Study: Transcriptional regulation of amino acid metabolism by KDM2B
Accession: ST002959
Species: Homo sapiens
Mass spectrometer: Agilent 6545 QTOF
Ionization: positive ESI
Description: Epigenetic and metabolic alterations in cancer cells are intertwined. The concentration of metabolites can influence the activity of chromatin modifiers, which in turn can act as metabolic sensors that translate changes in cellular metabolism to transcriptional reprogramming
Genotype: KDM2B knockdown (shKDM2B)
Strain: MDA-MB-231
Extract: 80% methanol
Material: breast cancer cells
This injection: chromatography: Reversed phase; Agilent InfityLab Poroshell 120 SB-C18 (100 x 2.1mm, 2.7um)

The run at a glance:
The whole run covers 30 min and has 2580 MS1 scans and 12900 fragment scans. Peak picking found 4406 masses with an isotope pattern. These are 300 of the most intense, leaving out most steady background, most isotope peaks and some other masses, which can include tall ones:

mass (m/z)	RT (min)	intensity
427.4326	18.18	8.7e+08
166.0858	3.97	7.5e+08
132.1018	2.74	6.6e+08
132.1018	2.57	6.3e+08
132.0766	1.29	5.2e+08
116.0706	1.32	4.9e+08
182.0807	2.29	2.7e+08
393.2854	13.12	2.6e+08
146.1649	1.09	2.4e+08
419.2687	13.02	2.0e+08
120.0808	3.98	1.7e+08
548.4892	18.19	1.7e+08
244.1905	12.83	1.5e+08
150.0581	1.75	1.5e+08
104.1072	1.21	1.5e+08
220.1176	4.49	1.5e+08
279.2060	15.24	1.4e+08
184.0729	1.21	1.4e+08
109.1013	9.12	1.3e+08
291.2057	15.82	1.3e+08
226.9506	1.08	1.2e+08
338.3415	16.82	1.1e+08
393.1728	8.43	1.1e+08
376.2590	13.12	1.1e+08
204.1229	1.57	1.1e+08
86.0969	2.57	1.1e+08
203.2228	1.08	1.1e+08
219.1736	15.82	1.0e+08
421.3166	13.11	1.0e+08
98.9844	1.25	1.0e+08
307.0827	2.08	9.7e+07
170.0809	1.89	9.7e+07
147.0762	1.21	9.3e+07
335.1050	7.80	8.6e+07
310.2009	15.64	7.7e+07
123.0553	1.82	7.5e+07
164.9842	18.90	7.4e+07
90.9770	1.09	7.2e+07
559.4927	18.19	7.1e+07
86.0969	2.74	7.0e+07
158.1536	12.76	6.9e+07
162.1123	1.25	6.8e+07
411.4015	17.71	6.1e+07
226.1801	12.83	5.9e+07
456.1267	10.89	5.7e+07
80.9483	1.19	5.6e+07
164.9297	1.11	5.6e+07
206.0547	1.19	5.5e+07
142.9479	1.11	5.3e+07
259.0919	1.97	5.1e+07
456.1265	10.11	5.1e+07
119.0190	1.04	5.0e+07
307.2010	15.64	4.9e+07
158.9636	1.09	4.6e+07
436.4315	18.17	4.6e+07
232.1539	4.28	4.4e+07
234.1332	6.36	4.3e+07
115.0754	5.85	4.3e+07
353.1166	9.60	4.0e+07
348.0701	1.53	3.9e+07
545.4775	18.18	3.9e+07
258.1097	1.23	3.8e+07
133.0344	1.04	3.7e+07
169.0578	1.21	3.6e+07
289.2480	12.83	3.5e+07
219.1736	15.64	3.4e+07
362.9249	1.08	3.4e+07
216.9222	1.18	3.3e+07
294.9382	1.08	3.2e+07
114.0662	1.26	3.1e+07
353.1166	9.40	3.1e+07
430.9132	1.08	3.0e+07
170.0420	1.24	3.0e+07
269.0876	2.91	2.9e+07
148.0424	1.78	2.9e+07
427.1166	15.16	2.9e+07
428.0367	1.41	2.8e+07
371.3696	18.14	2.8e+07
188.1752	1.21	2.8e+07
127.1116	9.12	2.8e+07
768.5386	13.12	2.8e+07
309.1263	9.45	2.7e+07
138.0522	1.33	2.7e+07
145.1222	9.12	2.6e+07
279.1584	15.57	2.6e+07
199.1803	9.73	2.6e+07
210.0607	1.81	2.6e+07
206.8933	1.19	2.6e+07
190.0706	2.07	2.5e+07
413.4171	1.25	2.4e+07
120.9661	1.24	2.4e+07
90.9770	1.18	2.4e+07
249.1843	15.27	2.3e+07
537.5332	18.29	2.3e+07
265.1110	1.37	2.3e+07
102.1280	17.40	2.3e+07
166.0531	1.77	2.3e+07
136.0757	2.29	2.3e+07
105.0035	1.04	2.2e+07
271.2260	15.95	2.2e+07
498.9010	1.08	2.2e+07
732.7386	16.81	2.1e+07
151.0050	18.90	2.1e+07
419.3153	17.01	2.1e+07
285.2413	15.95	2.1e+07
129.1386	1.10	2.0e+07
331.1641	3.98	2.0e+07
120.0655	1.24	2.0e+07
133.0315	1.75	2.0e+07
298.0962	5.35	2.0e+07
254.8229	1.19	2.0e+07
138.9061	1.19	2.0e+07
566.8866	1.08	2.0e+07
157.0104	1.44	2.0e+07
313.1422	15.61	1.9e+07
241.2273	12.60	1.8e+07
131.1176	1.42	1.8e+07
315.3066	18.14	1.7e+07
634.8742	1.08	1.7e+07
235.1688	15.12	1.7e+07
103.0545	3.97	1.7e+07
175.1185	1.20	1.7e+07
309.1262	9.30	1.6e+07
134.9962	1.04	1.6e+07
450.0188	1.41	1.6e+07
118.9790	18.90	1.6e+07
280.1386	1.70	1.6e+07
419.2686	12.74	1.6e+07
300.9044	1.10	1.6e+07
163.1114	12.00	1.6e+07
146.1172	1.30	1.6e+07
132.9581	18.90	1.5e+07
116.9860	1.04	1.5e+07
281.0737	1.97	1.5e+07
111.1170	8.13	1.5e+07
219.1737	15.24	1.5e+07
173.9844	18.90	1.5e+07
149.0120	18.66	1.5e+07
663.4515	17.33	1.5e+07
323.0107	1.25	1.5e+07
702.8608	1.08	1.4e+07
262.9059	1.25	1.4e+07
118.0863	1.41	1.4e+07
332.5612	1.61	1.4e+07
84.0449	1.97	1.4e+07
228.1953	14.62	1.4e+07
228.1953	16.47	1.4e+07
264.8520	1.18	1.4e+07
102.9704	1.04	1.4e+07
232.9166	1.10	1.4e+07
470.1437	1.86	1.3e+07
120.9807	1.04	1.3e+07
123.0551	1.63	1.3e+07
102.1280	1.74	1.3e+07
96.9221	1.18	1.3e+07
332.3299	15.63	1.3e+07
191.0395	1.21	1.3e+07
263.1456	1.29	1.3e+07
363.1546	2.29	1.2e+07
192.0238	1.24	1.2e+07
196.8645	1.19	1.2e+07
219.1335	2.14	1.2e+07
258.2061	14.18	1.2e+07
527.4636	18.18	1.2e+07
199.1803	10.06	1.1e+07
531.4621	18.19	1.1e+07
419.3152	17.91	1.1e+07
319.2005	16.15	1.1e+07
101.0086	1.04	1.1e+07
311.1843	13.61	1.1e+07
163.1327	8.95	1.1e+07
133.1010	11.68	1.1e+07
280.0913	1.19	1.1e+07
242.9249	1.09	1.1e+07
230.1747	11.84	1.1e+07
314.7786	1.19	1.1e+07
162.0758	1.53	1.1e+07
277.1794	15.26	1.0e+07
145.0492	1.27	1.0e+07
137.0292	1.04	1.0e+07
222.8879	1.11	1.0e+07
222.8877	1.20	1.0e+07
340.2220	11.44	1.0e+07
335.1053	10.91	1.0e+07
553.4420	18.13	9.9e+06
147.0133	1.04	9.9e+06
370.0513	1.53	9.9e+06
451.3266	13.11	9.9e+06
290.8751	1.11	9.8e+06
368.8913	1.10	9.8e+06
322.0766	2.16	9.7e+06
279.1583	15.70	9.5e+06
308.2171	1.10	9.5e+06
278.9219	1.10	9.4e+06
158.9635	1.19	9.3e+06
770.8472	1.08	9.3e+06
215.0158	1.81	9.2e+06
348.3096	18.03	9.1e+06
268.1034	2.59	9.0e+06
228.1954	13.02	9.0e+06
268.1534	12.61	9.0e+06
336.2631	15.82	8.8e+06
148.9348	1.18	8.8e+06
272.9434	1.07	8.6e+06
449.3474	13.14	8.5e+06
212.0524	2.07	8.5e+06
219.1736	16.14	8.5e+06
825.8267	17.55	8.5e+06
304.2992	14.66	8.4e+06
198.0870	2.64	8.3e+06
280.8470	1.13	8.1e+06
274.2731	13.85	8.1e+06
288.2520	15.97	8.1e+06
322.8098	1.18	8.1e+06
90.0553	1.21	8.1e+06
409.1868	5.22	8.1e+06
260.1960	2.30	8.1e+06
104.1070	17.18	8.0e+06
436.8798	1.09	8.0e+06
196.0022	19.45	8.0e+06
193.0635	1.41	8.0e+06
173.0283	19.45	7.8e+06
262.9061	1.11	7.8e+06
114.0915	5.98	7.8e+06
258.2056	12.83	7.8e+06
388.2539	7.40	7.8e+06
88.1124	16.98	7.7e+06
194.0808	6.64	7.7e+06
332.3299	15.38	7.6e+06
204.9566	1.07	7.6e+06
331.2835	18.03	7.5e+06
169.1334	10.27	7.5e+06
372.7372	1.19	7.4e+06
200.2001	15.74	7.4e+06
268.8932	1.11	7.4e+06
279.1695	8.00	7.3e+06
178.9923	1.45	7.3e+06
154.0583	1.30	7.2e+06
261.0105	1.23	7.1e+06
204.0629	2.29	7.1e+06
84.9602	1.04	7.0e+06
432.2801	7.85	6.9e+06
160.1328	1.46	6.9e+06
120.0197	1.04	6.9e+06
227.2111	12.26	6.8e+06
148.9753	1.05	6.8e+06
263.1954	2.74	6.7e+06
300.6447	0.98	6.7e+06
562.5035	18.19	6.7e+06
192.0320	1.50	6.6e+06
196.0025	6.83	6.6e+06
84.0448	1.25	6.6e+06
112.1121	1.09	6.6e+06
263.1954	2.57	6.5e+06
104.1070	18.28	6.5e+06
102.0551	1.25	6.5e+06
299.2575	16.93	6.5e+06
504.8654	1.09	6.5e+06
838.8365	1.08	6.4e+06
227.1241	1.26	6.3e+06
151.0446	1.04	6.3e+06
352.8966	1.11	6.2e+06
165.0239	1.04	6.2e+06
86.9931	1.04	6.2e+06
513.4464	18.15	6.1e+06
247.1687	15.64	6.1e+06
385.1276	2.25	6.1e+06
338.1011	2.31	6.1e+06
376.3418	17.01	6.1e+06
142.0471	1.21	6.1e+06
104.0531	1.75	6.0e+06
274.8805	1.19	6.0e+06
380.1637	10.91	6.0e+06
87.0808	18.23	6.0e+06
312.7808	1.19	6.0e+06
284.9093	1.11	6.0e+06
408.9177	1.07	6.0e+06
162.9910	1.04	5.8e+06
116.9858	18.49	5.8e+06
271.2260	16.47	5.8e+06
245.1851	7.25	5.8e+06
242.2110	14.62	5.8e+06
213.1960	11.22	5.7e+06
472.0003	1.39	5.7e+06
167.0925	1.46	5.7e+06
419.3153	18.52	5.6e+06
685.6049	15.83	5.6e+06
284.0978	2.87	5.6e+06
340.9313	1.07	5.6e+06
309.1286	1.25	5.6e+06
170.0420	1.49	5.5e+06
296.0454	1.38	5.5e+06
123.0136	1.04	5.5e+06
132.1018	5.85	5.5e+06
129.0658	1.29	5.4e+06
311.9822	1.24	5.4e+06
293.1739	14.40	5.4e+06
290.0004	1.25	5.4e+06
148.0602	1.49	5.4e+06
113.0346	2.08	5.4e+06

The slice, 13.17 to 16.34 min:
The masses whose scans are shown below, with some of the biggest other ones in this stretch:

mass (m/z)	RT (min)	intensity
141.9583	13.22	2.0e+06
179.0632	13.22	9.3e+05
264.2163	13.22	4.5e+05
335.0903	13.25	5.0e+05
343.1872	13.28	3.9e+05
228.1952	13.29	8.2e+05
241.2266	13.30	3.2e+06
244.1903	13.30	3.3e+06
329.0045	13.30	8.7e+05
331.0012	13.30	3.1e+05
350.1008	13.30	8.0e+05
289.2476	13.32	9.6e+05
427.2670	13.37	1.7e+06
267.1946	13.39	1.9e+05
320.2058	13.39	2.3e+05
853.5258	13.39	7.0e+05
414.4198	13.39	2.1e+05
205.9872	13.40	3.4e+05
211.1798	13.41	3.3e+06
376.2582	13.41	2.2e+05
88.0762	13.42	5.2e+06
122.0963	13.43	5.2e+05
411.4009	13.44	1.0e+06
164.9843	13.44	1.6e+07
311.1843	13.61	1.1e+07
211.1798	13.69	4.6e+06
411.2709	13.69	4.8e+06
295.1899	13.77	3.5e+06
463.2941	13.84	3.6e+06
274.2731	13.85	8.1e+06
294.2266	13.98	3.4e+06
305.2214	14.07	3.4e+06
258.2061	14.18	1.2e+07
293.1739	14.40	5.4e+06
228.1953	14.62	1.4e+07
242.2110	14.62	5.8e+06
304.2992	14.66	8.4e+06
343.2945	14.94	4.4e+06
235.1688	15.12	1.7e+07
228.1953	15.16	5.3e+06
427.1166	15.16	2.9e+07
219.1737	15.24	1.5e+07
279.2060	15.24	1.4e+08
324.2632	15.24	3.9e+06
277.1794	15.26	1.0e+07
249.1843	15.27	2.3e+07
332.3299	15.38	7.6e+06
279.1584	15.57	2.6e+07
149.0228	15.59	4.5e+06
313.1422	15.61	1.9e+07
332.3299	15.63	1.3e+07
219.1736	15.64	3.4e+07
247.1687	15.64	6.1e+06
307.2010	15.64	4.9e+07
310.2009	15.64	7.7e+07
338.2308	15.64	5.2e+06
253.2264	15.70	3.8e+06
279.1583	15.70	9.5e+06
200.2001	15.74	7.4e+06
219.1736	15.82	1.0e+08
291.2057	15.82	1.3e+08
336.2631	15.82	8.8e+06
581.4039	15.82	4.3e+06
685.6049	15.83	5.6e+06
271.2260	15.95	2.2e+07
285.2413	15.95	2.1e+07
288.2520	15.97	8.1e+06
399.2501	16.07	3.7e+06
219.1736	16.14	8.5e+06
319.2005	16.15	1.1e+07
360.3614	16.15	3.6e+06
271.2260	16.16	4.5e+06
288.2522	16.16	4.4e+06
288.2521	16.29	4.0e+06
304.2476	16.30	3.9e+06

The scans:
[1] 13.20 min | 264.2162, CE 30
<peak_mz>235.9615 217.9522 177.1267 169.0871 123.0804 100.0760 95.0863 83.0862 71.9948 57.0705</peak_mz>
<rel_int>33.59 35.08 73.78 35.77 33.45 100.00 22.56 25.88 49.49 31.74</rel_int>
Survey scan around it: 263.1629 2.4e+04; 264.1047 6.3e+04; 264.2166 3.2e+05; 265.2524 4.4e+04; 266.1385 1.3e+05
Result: Ion formula probably C13H30NO4+.

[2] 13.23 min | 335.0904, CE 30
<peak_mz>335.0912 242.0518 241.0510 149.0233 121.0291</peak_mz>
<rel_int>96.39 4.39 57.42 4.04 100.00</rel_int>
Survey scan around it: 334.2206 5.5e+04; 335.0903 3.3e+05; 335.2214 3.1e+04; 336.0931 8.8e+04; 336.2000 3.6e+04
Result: Ion formula probably C20H15O5+. Estimated probability 0.84.
Peak assignments:
- m/z 121.0291 C7H5O2+
- m/z 149.0233 C8H5O3+
- m/z 241.0510 C14H9O4+ (loss of C6H6O)
- m/z 335.0912 C20H15O5+ precursor

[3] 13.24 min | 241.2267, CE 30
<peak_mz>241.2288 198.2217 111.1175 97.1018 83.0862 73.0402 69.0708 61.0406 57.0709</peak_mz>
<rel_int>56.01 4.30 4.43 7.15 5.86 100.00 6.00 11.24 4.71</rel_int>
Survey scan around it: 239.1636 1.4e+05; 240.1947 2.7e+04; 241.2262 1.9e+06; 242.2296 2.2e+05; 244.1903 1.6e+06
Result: Ion C14H29N2O+, likely [M+H]+ of C14H28N2O; structure open. Estimated probability 0.88.
Structure candidates for C14H28N2O [M+H]+, most likely first:
- 4-undecylimidazolidin-2-one, CCCCCCCCCCCC1CNC(=O)N1: 8%
- 5,5-dipentyl-1,3-diazinan-2-one, CCCCCC1(CCCCC)CNC(=O)NC1: 7%
- 4,5,6-tri(propan-2-yl)-1,3-diazepan-2-one, CC(C)C1CNC(=O)NC(C(C)C)C1C(C)C: 4%
- CCCCCC1(CCCCC)CCNC(=O)N1 (in silico): 3%
- other: 78%
Peak assignments:
- m/z 57.0709 C4H9+
- m/z 69.0708 C5H9+
- m/z 73.0402 C2H5N2O+
- m/z 83.0862 C6H11+
- m/z 97.1018 C7H13+
- m/z 111.1175 C8H15+
- m/z 198.2217 C13H28N+ (loss of HNCO)
- m/z 241.2288 C14H29N2O+ precursor

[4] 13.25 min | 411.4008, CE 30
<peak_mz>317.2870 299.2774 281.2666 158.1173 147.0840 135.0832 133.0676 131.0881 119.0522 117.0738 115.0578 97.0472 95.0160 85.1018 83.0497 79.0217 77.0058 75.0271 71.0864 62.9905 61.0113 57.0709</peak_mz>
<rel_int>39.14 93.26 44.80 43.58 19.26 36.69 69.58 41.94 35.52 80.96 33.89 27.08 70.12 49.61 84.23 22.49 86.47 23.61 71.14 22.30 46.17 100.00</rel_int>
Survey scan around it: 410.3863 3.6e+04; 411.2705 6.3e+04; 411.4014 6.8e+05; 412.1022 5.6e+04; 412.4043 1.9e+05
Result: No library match. Formula: undetermined. By mass alone: 85.1018 C6H13+, 83.0497 C5H7O+.

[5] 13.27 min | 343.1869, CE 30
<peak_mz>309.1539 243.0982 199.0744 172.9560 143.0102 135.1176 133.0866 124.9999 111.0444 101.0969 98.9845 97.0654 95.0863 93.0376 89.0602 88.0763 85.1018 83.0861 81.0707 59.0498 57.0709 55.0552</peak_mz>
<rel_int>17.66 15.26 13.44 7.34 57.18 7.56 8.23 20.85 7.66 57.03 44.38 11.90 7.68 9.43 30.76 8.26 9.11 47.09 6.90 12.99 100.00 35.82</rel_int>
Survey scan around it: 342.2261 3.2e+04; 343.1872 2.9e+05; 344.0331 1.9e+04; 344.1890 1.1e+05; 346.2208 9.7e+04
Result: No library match. Formula: undetermined. By mass alone: 135.1176 C10H15+, 133.0866 C6H13O3+, 111.0444 C6H7O2+, 101.0969 C6H13O+, 97.0654 C6H9O+, 95.0863 C7H11+, 89.0602 C4H9O2+, 88.0763 C4H10NO+, 85.1018 C6H13+, 83.0861 C6H11+, 81.0707 C6H9+, 59.0498 C3H7O+. Often a marker: 89.0602 (polyethylene glycol unit); isomers are possible.

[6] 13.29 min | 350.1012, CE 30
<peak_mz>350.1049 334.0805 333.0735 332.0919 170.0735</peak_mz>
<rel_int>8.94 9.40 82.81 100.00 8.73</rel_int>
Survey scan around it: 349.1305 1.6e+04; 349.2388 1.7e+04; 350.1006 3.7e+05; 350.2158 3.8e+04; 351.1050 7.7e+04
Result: Ion C20H16NO5+, likely [M+H]+ of C20H15NO5; structure open. Estimated probability 0.94. Likely class: Benzene and substituted derivatives.
Structure candidates for C20H15NO5 [M+H]+, most likely first:
- NC(=O)c1ccc(Oc2ccc(Oc3ccc(C(=O)O)cc3)cc2)cc1 (in silico): 15%
- other: 85%
Peak assignments:
- m/z 332.0919 C20H14NO4+ (loss of H2O)
- m/z 350.1049 C20H16NO5+ precursor

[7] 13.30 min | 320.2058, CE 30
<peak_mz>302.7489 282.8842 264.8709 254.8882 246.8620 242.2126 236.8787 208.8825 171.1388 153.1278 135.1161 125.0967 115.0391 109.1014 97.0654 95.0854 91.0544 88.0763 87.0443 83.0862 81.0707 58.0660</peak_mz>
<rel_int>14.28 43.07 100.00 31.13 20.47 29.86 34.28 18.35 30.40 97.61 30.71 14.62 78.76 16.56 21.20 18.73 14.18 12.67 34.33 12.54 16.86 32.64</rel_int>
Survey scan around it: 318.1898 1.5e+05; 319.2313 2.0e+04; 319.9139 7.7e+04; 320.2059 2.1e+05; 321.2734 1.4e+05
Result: Ion formula probably C15H30NO6+. Estimated probability 0.57.
Peak assignments:
- m/z 81.0707 C6H9+
- m/z 83.0862 C6H11+
- m/z 87.0443 C4H7O2+
- m/z 91.0544 C7H7+
- m/z 95.0854 C7H11+
- m/z 97.0654 C6H9O+
- m/z 109.1014 C8H13+
- m/z 115.0391 C5H7O3+
- m/z 125.0967 C8H13O+
- m/z 153.1278 C10H17O+
- m/z 171.1388 C10H19O2+
- m/z 242.2126 C14H28NO2+ (loss of CH2O4)

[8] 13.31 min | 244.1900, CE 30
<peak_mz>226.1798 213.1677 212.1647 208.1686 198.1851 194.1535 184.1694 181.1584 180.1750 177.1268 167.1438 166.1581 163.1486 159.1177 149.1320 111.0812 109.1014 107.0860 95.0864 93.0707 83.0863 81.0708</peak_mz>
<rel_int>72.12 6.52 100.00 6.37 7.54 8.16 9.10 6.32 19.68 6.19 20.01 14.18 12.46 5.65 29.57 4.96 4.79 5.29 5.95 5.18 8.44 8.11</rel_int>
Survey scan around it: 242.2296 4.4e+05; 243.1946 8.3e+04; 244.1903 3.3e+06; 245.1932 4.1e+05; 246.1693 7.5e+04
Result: Ion C13H26NO3+, likely [M+H]+ of C13H25NO3; structure open. Estimated probability 0.94. Likely class: Fatty Acyls.
Peak assignments:
- m/z 81.0708 C6H9+
- m/z 83.0863 C6H11+
- m/z 93.0707 C7H9+
- m/z 95.0864 C7H11+
- m/z 107.0860 C8H11+
- m/z 109.1014 C8H13+
- m/z 111.0812 C7H11O+
- m/z 149.1320 C11H17+
- m/z 159.1177 C12H15+
- m/z 163.1486 C12H19+
- m/z 167.1438 C11H19O+ (loss of C2H7NO2)
- m/z 180.1750 C12H22N+ (loss of CH2O2 + H2O)
- m/z 181.1584 C12H21O+ (loss of CH5NO2)
- m/z 184.1694 C11H22NO+ (loss of C2H4O2)
- m/z 198.1851 C12H24NO+ (loss of CH2O2)
- m/z 212.1647 C12H22NO2+ (loss of CH4O)

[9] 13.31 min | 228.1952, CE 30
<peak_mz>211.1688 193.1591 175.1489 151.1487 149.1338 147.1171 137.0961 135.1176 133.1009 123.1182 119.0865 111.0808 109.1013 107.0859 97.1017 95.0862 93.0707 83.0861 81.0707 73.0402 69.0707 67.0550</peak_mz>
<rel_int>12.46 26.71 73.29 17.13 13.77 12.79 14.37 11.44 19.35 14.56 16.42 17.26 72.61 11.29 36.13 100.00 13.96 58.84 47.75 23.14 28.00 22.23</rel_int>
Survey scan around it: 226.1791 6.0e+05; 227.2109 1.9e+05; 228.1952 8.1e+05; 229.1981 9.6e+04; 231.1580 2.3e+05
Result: The ion is C13H26NO2+. Estimated probability 1.00. Likely class: Fatty Acyls.
Peak assignments:
- m/z 67.0550 C5H7+
- m/z 69.0707 C5H9+
- m/z 81.0707 C6H9+
- m/z 83.0861 C6H11+
- m/z 93.0707 C7H9+
- m/z 95.0862 C7H11+
- m/z 97.1017 C7H13+
- m/z 107.0859 C8H11+
- m/z 109.1013 C8H13+
- m/z 111.0808 C7H11O+
- m/z 119.0865 C9H11+
- m/z 123.1182 C9H15+
- m/z 133.1009 C10H13+
- m/z 135.1176 C10H15+
- m/z 147.1171 C11H15+
- m/z 149.1338 C11H17+
- m/z 151.1487 C11H19+ (loss of C2H7NO2)
- m/z 175.1489 C13H19+ (loss of 2 H2O + NH3)
- m/z 193.1591 C13H21O+ (loss of H2O + NH3)

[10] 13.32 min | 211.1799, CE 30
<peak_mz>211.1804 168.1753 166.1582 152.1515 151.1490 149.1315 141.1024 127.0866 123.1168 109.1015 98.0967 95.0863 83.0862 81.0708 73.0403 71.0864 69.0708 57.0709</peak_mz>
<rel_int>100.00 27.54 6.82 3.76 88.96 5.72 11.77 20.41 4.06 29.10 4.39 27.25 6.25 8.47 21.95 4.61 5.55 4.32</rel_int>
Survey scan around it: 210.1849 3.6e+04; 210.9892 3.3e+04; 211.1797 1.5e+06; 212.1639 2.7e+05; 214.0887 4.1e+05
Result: Ion C12H23N2O+, likely [M+H]+ of C12H22N2O; structure open. Estimated probability 0.93.
Peak assignments:
- m/z 57.0709 C4H9+
- m/z 69.0708 C5H9+
- m/z 71.0864 C5H11+
- m/z 73.0403 C2H5N2O+
- m/z 81.0708 C6H9+
- m/z 83.0862 C6H11+
- m/z 95.0863 C7H11+
- m/z 98.0967 C6H12N+
- m/z 109.1015 C8H13+
- m/z 123.1168 C9H15+ (loss of C3H8N2O)
- m/z 127.0866 C6H11N2O+ (loss of C6H12)
- m/z 141.1024 C7H13N2O+ (loss of C5H10)
- m/z 151.1490 C11H19+ (loss of CH4N2O)
- m/z 168.1753 C11H22N+ (loss of HNCO)
- m/z 211.1804 C12H23N2O+ precursor

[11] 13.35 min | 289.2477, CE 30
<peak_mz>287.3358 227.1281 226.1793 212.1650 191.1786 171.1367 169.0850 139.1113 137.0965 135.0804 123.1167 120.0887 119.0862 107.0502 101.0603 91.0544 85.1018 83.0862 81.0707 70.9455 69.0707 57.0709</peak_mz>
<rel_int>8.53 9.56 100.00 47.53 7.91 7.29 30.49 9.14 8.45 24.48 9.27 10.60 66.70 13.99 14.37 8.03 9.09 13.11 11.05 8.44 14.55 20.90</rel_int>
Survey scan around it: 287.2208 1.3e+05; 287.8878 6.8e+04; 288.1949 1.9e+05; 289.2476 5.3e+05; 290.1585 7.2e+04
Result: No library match. Formula: undetermined. By mass alone: 101.0603 C5H9O2+, 85.1018 C6H13+, 83.0862 C6H11+, 81.0707 C6H9+, 69.0707 C5H9+.

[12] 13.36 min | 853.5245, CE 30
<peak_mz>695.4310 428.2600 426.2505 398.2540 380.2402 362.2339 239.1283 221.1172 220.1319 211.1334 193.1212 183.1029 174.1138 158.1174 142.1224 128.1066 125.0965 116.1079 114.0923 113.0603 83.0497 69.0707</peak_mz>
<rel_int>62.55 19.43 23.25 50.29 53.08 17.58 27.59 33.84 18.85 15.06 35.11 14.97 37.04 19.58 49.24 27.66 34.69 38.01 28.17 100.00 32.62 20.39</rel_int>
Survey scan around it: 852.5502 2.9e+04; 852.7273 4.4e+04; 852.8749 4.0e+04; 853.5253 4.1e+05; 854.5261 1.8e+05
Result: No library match. Formula: undetermined. By mass alone: 125.0965 C8H13O+, 116.1079 C6H14NO+, 114.0923 C6H12NO+, 113.0603 C6H9O2+, 83.0497 C5H7O+, 69.0707 C5H9+.

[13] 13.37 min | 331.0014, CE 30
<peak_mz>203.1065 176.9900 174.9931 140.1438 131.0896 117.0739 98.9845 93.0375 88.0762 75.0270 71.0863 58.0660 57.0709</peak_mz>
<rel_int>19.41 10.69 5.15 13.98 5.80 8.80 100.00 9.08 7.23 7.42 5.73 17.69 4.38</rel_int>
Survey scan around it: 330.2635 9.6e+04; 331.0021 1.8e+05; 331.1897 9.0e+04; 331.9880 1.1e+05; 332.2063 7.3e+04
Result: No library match. Formula: undetermined. By mass alone: 88.0762 C4H10NO+, 71.0863 C5H11+. The spectrum may be mixed.

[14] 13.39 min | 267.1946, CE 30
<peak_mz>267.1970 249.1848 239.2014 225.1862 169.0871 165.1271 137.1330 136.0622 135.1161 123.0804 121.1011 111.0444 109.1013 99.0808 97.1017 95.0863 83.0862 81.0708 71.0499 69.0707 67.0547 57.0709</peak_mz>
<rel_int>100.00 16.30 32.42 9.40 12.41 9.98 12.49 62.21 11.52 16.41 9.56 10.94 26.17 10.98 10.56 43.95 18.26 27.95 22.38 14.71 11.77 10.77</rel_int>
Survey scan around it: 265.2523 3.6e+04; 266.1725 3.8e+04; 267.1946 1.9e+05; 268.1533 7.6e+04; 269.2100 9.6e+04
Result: The ion is C16H27O3+. Estimated probability 0.97.
Peak assignments:
- m/z 57.0709 C4H9+
- m/z 67.0547 C5H7+
- m/z 69.0707 C5H9+
- m/z 71.0499 C4H7O+
- m/z 81.0708 C6H9+
- m/z 83.0862 C6H11+
- m/z 95.0863 C7H11+
- m/z 97.1017 C7H13+
- m/z 99.0808 C6H11O+
- m/z 109.1013 C8H13+
- m/z 111.0444 C6H7O2+
- m/z 121.1011 C9H13+
- m/z 123.0804 C8H11O+
- m/z 137.1330 C10H17+
- m/z 165.1271 C11H17O+
- m/z 169.0871 C9H13O3+ (loss of C7H14)
- m/z 225.1862 C14H25O2+ (loss of C2H2O)
- m/z 239.2014 C15H27O2+ (loss of CO)
- m/z 249.1848 C16H25O2+ (loss of H2O)
- m/z 267.1970 C16H27O3+ precursor

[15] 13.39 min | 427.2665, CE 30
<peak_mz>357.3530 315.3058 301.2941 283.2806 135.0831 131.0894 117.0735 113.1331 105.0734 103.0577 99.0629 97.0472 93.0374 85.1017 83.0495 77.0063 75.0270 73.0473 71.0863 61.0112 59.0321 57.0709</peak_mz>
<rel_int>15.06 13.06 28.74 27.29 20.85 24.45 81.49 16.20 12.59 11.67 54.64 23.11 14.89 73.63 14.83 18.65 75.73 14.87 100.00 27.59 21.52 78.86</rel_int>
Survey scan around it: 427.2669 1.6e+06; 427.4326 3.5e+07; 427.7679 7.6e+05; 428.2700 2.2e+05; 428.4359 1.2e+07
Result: Reads as multiply charged ion. Another ion of the same compound would help confirm this. Estimated probability 0.90. The spectrum may be mixed.

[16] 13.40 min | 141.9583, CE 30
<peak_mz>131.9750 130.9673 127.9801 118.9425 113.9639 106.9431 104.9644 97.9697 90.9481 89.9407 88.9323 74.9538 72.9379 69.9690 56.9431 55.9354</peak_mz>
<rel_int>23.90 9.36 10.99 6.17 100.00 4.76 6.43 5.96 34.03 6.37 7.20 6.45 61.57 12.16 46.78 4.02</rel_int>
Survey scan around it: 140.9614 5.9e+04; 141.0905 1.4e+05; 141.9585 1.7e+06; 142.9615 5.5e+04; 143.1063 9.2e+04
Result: Reads as inorganic or metal-containing ion. Estimated probability 0.80.

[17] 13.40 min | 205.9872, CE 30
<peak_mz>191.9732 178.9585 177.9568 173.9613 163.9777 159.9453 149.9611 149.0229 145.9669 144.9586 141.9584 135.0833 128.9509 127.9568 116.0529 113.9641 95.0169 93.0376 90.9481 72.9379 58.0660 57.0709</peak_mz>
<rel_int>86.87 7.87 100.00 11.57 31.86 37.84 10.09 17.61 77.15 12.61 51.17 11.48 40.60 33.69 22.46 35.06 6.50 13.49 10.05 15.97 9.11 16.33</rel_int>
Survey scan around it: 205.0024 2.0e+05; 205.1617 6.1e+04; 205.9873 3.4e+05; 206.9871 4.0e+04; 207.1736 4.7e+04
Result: Reads as inorganic or metal-containing ion. Estimated probability 0.80.

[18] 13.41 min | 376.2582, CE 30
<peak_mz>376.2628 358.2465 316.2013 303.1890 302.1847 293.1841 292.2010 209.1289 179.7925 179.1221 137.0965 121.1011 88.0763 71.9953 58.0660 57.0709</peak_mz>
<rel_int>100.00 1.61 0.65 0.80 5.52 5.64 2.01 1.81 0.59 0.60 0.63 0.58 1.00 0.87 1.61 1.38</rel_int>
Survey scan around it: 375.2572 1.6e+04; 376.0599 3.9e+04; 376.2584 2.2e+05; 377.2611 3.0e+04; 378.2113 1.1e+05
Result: Ion formula probably C21H34N3O3+. This scan alone may not settle the call.

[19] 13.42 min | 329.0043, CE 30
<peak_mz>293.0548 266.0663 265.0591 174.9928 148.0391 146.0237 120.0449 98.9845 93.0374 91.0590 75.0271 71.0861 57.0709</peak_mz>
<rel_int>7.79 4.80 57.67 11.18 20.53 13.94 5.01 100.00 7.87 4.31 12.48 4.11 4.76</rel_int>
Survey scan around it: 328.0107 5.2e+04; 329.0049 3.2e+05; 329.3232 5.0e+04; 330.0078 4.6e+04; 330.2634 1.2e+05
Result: Ion formula probably C9H19Cl3O4P+. What was isolated is the M+2 isotope of that ion. Estimated probability 0.72.

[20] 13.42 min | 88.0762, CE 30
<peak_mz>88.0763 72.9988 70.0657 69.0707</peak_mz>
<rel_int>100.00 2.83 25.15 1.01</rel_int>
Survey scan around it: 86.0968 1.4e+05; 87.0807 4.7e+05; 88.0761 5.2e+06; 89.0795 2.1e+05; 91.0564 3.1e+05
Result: The ion is C4H10NO+. Estimated probability 0.92.
Structure candidates, most likely first:
- Diethanolamine, OCCNCCO as [M+H-H2O]+: 28%
- 1,2-dimethylaziridin-2-ol, CN1CC1(C)O as [M+H]+: 5%
- 2-(1-Aziridinyl)ethanol, OCCN1CC1 as [M+H]+: 4%
- other: 63%
Peak assignments:
- m/z 70.0657 C4H8N+ (loss of H2O)
- m/z 88.0763 C4H10NO+ precursor

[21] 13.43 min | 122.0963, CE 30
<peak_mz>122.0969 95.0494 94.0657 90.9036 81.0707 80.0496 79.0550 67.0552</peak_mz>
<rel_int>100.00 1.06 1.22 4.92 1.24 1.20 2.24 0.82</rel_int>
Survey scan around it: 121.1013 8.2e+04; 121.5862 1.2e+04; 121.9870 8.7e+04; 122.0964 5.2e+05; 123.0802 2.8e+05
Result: The ion is C8H12N+. Estimated probability 0.95.
Structure candidates for C8H11N [M+H]+, most likely first:
- 2,4,6-Trimethylpyridine, Cc1cc(C)nc(C)c1: 45%
- other: 55%
Peak assignments:
- m/z 67.0552 C5H7+ (loss of C3H5N)
- m/z 79.0550 C6H7+ (loss of C2H5N)
- m/z 80.0496 C5H6N+ (loss of C3H6)
- m/z 81.0707 C6H9+ (loss of C2H3N)
- m/z 94.0657 C6H8N+ (loss of C2H4)
- m/z 122.0969 C8H12N+ precursor

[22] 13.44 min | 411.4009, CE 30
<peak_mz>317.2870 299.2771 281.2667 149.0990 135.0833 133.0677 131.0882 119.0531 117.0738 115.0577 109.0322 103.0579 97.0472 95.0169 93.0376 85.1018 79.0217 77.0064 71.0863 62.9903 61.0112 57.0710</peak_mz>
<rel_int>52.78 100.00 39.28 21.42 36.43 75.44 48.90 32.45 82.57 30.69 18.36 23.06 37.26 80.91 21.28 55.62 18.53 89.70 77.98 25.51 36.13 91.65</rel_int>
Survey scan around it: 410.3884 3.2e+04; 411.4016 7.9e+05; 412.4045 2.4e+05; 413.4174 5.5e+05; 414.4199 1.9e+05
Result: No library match. Formula: undetermined. By mass alone: 85.1018 C6H13+, 71.0863 C5H11+.

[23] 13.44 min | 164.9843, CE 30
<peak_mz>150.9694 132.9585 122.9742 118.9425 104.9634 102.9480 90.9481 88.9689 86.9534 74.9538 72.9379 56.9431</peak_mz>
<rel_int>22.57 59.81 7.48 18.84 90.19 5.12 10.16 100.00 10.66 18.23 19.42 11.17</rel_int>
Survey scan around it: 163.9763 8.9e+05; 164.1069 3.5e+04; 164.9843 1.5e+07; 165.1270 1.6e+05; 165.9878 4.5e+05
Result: Reads as inorganic or metal-containing ion. Estimated probability 0.80.

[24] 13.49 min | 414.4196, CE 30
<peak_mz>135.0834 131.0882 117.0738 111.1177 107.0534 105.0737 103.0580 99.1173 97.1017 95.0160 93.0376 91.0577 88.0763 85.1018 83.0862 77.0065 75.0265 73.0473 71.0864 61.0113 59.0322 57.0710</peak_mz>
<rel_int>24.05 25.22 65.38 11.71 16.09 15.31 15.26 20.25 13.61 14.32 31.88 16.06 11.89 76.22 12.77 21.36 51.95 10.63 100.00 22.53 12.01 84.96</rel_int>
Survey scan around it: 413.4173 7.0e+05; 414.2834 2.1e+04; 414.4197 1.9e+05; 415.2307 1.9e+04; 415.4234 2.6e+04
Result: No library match. Formula: undetermined. By mass alone: 111.1177 C8H15+, 99.1173 C7H15+, 97.1017 C7H13+, 88.0763 C4H10NO+, 85.1018 C6H13+, 83.0862 C6H11+, 71.0864 C5H11+.

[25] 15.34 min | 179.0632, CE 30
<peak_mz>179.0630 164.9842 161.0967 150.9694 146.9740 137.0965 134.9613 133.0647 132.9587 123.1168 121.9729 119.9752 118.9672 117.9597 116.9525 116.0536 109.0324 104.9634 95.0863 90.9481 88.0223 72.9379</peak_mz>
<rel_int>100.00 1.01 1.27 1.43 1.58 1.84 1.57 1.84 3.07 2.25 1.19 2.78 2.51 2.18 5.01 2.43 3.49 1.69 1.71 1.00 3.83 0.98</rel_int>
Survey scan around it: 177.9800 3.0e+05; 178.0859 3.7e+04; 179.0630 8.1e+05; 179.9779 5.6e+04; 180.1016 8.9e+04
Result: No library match. Formula: undetermined.

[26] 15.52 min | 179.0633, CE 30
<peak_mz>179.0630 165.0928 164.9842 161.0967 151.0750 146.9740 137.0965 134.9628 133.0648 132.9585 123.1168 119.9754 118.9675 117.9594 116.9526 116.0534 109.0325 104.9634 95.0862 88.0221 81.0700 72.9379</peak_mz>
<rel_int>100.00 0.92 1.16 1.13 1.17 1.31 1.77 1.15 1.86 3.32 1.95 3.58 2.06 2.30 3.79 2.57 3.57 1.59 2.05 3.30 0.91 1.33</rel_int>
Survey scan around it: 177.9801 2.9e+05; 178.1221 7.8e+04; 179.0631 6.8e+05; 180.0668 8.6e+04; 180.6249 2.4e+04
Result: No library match. Formula: undetermined.

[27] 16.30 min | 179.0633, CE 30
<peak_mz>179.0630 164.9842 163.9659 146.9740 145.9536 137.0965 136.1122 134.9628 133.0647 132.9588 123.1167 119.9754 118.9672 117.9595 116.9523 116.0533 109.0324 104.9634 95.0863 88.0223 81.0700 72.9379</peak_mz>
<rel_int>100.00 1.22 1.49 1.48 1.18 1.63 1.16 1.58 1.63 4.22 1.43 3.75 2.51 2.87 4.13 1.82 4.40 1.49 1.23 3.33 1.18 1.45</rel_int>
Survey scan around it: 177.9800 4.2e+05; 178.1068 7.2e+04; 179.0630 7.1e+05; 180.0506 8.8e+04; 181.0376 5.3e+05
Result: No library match. Formula: undetermined.

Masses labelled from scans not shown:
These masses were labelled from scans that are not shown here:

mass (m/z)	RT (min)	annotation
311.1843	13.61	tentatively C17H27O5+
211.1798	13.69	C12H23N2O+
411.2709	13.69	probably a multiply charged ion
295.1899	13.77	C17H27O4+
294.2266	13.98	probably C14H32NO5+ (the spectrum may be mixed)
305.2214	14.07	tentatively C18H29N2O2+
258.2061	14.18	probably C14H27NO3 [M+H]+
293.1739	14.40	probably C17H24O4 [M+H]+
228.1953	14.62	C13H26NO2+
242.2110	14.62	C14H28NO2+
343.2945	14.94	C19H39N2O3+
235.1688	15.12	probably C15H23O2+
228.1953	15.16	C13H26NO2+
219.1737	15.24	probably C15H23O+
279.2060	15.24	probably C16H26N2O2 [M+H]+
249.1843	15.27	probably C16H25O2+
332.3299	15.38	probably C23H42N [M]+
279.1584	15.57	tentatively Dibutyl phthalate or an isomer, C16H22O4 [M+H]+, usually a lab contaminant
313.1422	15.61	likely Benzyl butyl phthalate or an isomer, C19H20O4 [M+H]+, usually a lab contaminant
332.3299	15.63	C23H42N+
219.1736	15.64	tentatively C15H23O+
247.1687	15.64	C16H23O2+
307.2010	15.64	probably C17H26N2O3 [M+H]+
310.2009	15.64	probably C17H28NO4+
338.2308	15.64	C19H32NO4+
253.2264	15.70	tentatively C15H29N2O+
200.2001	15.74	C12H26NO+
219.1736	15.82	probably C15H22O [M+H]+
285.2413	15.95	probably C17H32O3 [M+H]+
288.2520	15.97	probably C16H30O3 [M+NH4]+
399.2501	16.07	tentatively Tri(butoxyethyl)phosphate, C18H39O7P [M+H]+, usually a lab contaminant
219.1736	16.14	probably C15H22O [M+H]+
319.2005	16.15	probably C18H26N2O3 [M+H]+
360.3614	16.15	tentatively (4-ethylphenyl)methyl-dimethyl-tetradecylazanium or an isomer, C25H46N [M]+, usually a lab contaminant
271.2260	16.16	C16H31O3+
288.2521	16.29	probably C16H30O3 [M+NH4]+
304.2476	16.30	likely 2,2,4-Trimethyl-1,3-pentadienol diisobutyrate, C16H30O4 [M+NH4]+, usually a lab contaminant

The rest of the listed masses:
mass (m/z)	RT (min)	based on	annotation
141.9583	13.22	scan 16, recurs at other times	probably an inorganic or metal-containing ion (perhaps background, or a peak's tail)
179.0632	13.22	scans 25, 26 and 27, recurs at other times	unlabelled (perhaps background, or a peak's tail)
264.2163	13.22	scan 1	tentatively C13H30NO4+
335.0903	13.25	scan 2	tentatively C20H15O5+
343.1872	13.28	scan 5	unlabelled
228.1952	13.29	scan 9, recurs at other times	C13H26NO2+ (perhaps background, or a peak's tail)
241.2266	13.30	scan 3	probably C14H28N2O [M+H]+
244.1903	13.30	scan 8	probably C13H25NO3 [M+H]+
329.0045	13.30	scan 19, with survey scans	probably an isotope peak of 327.0075
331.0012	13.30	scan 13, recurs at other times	unlabelled (perhaps background, or a peak's tail)
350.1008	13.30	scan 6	probably C20H15NO5 [M+H]+
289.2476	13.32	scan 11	unlabelled
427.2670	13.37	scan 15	probably a multiply charged ion
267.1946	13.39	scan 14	C16H27O3+
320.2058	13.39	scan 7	tentatively C15H30NO6+
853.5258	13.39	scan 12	unlabelled
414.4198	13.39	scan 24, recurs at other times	unlabelled (perhaps background, or a peak's tail)
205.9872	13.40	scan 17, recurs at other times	probably an inorganic or metal-containing ion (perhaps background, or a peak's tail)
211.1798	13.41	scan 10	probably C12H22N2O [M+H]+
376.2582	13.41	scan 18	tentatively C21H34N3O3+
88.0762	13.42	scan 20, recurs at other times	C4H10NO+ (perhaps background, or a peak's tail)
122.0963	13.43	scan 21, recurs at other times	C8H12N+ (perhaps background, or a peak's tail)
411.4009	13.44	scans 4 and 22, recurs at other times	unlabelled (perhaps background, or a peak's tail)
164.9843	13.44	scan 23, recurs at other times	probably an inorganic or metal-containing ion (perhaps background, or a peak's tail)
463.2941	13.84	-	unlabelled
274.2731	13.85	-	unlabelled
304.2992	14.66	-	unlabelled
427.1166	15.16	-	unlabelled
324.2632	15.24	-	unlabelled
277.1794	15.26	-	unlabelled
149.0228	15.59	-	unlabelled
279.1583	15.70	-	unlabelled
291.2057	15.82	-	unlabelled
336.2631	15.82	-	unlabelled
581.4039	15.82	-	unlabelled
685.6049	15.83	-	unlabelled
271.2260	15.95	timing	probably [M+H]+ of the molecule that gives 288.2520 (C16H30O3)
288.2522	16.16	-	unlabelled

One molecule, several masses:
- At 15.97 min, 2 masses probably come from one molecule, C16H30O3: 288.2520 [M+NH4]+ and 271.2260 [M+H]+.